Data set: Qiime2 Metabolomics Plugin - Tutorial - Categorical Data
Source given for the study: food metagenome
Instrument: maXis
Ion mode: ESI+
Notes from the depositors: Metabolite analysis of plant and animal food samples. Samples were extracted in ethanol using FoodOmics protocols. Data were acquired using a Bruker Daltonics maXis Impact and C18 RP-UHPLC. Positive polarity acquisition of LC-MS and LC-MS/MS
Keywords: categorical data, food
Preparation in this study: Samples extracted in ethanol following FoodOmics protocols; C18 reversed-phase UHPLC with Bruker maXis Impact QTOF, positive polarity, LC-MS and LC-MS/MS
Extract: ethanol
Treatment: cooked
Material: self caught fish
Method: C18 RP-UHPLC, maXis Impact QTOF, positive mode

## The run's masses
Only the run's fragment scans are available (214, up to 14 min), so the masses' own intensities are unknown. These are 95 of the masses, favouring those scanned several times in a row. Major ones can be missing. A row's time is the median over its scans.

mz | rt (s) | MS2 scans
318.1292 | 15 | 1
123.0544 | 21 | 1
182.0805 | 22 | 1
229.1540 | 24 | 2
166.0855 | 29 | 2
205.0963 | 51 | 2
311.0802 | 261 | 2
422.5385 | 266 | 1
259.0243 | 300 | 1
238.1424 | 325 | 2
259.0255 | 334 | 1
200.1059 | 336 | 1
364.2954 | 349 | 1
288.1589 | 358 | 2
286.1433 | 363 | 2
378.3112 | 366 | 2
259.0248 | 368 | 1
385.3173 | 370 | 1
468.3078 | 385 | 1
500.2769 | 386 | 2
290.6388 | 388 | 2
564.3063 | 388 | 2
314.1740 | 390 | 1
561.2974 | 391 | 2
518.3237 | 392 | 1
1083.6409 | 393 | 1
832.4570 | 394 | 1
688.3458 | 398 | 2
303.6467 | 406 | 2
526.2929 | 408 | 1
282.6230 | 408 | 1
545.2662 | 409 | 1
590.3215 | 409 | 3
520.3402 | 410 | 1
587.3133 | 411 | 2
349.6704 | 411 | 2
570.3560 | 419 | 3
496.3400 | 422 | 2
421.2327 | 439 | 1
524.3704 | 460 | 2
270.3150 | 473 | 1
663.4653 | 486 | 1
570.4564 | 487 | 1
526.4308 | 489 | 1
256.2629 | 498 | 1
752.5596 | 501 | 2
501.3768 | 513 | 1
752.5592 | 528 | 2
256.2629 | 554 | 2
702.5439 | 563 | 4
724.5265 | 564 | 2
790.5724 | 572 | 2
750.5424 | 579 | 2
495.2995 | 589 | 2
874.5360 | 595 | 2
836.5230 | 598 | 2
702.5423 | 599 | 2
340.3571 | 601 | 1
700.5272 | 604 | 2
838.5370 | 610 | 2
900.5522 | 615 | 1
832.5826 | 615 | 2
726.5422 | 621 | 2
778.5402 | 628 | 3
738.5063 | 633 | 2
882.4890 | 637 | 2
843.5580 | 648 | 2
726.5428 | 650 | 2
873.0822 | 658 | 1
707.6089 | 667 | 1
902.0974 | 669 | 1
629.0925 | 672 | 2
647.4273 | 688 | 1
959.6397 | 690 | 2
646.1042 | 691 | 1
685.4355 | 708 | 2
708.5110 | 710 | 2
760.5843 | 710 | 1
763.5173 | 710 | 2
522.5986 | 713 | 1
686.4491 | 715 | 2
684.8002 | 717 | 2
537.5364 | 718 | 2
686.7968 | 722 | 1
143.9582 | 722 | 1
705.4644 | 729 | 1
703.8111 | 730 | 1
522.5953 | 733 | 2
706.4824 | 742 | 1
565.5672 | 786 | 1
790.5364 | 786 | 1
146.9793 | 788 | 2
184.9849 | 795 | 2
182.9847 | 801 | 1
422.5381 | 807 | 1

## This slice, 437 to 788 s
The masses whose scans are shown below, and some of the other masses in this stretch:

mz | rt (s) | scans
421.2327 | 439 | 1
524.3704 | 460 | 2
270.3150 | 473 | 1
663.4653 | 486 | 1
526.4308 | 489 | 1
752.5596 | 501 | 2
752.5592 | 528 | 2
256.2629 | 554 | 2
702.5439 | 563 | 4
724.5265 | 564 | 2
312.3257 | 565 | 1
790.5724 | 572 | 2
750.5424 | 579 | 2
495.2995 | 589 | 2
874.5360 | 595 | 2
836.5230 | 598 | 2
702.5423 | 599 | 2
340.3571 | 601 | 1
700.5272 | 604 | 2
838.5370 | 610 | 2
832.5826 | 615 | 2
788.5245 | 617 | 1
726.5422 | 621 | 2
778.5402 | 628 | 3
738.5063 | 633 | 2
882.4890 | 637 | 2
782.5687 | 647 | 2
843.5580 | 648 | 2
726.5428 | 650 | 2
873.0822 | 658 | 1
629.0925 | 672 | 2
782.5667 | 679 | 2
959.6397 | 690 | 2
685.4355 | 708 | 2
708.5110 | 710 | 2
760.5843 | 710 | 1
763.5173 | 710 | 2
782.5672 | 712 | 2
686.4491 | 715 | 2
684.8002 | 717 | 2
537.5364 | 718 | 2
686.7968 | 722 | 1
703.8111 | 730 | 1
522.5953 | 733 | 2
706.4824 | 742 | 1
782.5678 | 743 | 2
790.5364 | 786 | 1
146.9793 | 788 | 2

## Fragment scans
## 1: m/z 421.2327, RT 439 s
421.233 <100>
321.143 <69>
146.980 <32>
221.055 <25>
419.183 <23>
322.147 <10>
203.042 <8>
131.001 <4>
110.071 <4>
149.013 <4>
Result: C18H39NaO7P+; most likely C18H39O7P as [M+Na]+. No structure assigned. Class: Organic phosphoric acids and derivatives.
Ranked candidates for C18H39O7P [M+Na]+: Tri(butoxyethyl)phosphate, CCCCOCCOP(=O)(OCCOCCCC)OCCOCCCC 0.17; not listed 0.83
Assigned peaks: 421.233 C18H39NaO7P+ precursor; 321.143 C12H27NaO6P+; 203.042 C6H13NaO4P+; 146.980 C2H5NaO4P+

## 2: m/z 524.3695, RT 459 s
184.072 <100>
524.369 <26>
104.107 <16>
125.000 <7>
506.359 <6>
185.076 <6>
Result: lysophosphatidylcholine; LPC 18:0; C26H54NO7P; [M+H]+.
Assigned peaks: 524.369 C26H55NO7P+ precursor; 506.359 C26H53NO6P+ loss of H2O; 125.000 C2H6O4P+; 104.107 C5H14NO+

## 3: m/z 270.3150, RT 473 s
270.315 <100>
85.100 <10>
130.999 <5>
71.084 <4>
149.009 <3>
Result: Composition C18H40N+; not identified further. Class: Organonitrogen compounds.
Assigned peaks: 270.315 C18H40N+ precursor; 85.100 C6H13+; 71.084 C5H11+

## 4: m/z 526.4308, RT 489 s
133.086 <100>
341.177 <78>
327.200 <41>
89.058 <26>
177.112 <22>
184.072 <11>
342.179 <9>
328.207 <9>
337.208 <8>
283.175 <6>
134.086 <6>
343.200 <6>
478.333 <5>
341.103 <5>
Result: C27H60NO8+; most likely C27H56O8 as [M+NH4]+. No structure assigned. Class: Organooxygen compounds. This scan alone may not settle the call.
Ranked candidates for C27H56O8 [M+NH4]+: CCCCCCCCCCCCCOCCOCCOCCOCCOCCOCCOCCO 0.17; CCCCCCCCCCCC(C)OCCOCCOCCOCCOCCOCCOCCO (in silico) 0.09; not listed 0.74
Assigned peaks: 327.200 C14H31O8+; 283.175 C12H27O7+

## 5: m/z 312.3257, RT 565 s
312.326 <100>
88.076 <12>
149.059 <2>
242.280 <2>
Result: C20H42NO+; most likely C20H41NO as [M+H]+. No structure assigned.
Ranked candidates for C20H41NO [M+H]+: 4-hexadecylmorpholine, CCCCCCCCCCCCCCCCN1CCOCC1 0.06; N-hexadecylbutanamide, CCCCCCCCCCCCCCCCNC(=O)CCC 0.05; not listed 0.89
Assigned peaks: 312.326 C20H42NO+ precursor; 88.076 C4H10NO+

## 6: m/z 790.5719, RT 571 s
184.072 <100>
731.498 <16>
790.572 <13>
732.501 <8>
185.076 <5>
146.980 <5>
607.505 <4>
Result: Tentative composition C44H82NNaO7P+. Class: Glycerophospholipids.
Assigned peaks: 790.572 C44H82NNaO7P+ precursor; 731.498 C41H73NaO7P+ loss of C3H9N; 146.980 C2H5NaO4P+

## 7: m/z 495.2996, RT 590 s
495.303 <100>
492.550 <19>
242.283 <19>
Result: Composition C29H45NaO3P+; not identified further. This ion alone may not settle the call.

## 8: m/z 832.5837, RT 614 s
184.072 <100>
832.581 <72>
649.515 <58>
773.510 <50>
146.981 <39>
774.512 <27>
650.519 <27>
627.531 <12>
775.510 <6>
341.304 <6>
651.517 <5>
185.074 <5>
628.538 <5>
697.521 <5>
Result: Tentative composition C46H84NNaO8P+. Class: Glycerophospholipids.
Assigned peaks: 832.581 C46H84NNaO8P+ precursor; 773.510 C43H75NaO8P+ loss of C3H9N; 341.304 C21H41O3+; 146.981 C2H5NaO4P+

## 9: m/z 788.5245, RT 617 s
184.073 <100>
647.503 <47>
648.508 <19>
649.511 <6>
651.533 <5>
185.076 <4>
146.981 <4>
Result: Composition C45H75NO8P+; not identified further. Class: Glycerophospholipids.
Assigned peaks: 651.533 C43H71O4+; 647.503 C43H67O4+

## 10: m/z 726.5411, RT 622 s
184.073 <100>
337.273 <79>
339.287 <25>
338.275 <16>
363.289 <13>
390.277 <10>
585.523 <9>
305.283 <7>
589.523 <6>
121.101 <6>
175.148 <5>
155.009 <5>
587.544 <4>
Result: Composition C41H77NO7P+; not identified further. Class: Glycerophospholipids.
Assigned peaks: 585.523 C39H69O3+; 363.289 C23H39O3+; 339.287 C21H39O3+; 337.273 C21H37O3+; 305.283 C21H37O+; 175.148 C13H19+; 155.009 C3H8O5P+; 121.101 C9H13+

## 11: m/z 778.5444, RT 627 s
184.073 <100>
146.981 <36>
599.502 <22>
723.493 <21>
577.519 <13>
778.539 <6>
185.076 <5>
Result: C44H77NO8P+; most likely C44H76NO8P as [M+H]+. No structure assigned. Class: Glycerophospholipids.
Assigned peaks: 778.539 C44H77NO8P+ precursor; 723.493 C41H72O8P+ loss of C3H5N; 599.502 C39H67O4+

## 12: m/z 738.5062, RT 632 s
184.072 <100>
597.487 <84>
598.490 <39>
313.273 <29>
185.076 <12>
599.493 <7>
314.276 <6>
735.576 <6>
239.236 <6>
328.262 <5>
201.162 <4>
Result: Composition C41H73NO8P+; not identified further. Class: Glycerophospholipids.
Assigned peaks: 597.487 C39H65O4+; 328.262 C22H34NO+; 313.273 C19H37O3+; 239.236 C16H31O+; 201.162 C15H21+

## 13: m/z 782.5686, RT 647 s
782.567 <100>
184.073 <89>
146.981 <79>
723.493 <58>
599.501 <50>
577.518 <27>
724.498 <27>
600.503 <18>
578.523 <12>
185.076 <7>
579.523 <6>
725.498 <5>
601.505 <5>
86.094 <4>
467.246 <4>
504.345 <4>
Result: Composition C42H82NNaO8P+; not identified further. Class: Glycerophospholipids.
Assigned peaks: 723.493 C39H73NaO8P+ loss of C3H9N; 146.981 C2H5NaO4P+

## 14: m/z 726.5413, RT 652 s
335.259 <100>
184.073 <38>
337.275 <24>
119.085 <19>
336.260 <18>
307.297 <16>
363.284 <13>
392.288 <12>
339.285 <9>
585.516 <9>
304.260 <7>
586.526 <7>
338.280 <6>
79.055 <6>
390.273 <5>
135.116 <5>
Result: Composition C41H77NO7P+; not identified further. Class: Glycerophospholipids.
Assigned peaks: 586.526 C35H73NO3P+; 392.288 C20H43NO4P+; 363.284 C23H39O3+; 339.285 C21H39O3+; 307.297 C21H39O+; 304.260 C20H34NO+; 135.116 C10H15+; 119.085 C9H11+

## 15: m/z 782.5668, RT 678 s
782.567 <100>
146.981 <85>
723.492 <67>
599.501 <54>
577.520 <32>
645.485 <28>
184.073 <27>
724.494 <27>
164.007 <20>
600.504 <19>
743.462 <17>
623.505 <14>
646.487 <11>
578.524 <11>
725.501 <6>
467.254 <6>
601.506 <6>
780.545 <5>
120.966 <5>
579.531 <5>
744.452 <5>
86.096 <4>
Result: C42H82NNaO8P+; most likely C42H82NO8P as [M+Na]+. No structure assigned. Class: Glycerophospholipids.
Assigned peaks: 782.567 C42H82NNaO8P+ precursor; 725.501 C39H75NaO8P+ loss of C3H7N; 723.492 C39H73NaO8P+ loss of C3H9N; 467.254 C23H41NaO6P+; 164.007 C2H8NNaO4P+; 146.981 C2H5NaO4P+; 86.096 C5H12N+

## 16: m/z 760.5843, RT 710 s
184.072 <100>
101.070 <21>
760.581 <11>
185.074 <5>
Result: phosphatidylcholine; PC 34:1; C42H82NO8P; [M+H]+.

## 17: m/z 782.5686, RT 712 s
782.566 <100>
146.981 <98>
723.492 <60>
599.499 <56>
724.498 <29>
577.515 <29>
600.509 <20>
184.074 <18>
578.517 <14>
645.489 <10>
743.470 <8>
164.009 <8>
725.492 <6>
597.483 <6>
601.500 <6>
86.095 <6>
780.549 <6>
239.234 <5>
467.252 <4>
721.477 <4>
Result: Lipid PC 34:1 (C42H82NO8P, [M+Na]+); chains and positions are not fixed.
Assigned peaks: 782.566 C42H82NNaO8P+ precursor; 723.492 C39H73NaO8P+ loss of C3H9N; 467.252 C23H41NaO6P+; 239.234 C16H31O+; 146.981 C2H5NaO4P+; 86.095 C5H12N+

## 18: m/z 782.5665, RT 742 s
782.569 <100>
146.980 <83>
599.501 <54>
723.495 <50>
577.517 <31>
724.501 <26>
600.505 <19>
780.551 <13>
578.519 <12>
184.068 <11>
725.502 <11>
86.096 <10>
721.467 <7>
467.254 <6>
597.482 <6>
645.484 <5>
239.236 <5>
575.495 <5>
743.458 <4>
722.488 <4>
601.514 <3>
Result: C42H82NNaO8P+; most likely C42H82NO8P as [M+Na]+. No structure assigned. Class: Glycerophospholipids.
Assigned peaks: 782.569 C42H82NNaO8P+ precursor; 723.495 C39H73NaO8P+ loss of C3H9N; 467.254 C23H41NaO6P+; 239.236 C16H31O+; 146.980 C2H5NaO4P+; 86.096 C5H12N+

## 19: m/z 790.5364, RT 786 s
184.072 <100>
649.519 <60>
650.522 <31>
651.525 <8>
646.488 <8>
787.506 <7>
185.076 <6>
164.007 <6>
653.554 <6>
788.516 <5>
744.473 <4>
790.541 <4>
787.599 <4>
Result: Composition C45H77NO8P+; not identified further. Class: Glycerophospholipids.
Assigned peaks: 790.541 C45H77NO8P+ precursor; 650.522 C39H73NO4P+; 649.519 C43H69O4+; 646.488 C39H69NO4P+

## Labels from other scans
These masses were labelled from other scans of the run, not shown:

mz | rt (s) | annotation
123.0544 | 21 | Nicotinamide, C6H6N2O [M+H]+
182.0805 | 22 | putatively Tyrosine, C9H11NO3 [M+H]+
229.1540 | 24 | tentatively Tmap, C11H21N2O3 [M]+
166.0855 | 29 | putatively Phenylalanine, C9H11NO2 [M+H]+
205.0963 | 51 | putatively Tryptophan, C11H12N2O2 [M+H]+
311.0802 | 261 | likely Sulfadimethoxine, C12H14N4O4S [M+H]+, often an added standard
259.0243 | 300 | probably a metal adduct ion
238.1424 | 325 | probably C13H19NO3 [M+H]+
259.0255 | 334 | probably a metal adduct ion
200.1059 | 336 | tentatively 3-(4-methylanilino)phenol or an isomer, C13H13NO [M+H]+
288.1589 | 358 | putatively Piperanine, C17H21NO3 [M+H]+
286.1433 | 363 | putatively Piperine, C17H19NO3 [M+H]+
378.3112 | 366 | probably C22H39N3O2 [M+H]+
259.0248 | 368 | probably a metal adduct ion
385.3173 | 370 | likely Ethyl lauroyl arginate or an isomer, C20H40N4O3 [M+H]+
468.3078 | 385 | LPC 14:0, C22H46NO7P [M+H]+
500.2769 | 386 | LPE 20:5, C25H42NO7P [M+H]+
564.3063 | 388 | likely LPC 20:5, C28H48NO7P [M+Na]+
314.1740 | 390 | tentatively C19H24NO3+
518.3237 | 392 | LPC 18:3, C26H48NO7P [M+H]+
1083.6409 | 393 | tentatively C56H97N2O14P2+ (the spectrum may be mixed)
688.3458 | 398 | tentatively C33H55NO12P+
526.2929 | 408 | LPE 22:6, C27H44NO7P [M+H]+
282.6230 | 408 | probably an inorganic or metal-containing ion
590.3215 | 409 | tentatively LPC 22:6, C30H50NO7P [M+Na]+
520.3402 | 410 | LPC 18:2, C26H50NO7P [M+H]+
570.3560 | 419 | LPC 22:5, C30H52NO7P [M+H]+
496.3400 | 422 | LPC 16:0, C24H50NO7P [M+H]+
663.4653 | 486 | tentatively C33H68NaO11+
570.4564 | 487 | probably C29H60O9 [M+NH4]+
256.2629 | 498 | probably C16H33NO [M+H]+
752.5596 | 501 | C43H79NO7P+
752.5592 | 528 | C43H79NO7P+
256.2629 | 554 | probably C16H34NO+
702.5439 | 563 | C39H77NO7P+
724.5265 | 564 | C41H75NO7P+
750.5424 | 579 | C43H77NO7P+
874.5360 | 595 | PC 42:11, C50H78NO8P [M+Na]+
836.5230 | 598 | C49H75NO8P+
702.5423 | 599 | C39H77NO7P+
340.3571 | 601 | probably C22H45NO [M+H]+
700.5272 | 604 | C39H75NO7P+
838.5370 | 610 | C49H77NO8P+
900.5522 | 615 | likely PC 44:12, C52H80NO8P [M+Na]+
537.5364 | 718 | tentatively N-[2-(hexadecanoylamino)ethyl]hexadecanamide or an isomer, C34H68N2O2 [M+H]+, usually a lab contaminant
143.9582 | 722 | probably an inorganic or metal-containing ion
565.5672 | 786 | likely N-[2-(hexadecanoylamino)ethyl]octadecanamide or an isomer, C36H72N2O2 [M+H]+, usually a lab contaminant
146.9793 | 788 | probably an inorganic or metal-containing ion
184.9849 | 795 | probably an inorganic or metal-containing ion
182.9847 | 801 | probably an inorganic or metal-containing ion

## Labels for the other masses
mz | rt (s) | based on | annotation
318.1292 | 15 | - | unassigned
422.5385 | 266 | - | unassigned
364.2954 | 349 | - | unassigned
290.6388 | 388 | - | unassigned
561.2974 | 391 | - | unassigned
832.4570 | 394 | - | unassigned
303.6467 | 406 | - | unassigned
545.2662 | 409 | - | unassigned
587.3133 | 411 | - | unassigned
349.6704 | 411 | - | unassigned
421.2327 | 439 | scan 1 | probably C18H39O7P [M+Na]+
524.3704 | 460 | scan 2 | LPC 18:0, C26H54NO7P [M+H]+
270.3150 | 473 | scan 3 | C18H40N+
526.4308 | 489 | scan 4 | probably C27H56O8 [M+NH4]+
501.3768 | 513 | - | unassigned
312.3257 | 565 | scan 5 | probably C20H41NO [M+H]+
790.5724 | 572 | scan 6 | tentatively C44H82NNaO7P+
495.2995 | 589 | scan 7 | probably C29H45NaO3P+
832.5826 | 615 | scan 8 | tentatively C46H84NNaO8P+
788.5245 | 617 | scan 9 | C45H75NO8P+
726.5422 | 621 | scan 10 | C41H77NO7P+
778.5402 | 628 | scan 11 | probably C44H76NO8P [M+H]+
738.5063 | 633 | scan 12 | C41H73NO8P+
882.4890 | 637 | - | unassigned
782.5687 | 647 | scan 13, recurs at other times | C42H82NNaO8P+ (perhaps background, or a peak's tail)
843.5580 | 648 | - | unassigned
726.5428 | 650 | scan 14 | C41H77NO7P+
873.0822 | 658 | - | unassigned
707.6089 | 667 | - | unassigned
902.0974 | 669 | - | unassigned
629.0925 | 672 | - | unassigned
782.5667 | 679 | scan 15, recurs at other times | probably C42H82NO8P [M+Na]+ (perhaps background, or a peak's tail)
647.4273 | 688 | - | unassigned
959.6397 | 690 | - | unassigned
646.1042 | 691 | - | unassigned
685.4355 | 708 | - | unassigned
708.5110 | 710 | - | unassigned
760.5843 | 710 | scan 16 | PC 34:1, C42H82NO8P [M+H]+
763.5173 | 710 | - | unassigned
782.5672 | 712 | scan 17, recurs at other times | PC 34:1, C42H82NO8P [M+Na]+ (perhaps background, or a peak's tail)
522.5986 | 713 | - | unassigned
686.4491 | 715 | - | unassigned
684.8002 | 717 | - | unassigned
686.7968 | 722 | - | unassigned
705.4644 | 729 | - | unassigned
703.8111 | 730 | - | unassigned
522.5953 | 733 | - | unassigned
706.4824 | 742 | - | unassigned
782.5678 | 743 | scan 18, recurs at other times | probably C42H82NO8P [M+Na]+ (perhaps background, or a peak's tail)
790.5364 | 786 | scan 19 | C45H77NO8P+
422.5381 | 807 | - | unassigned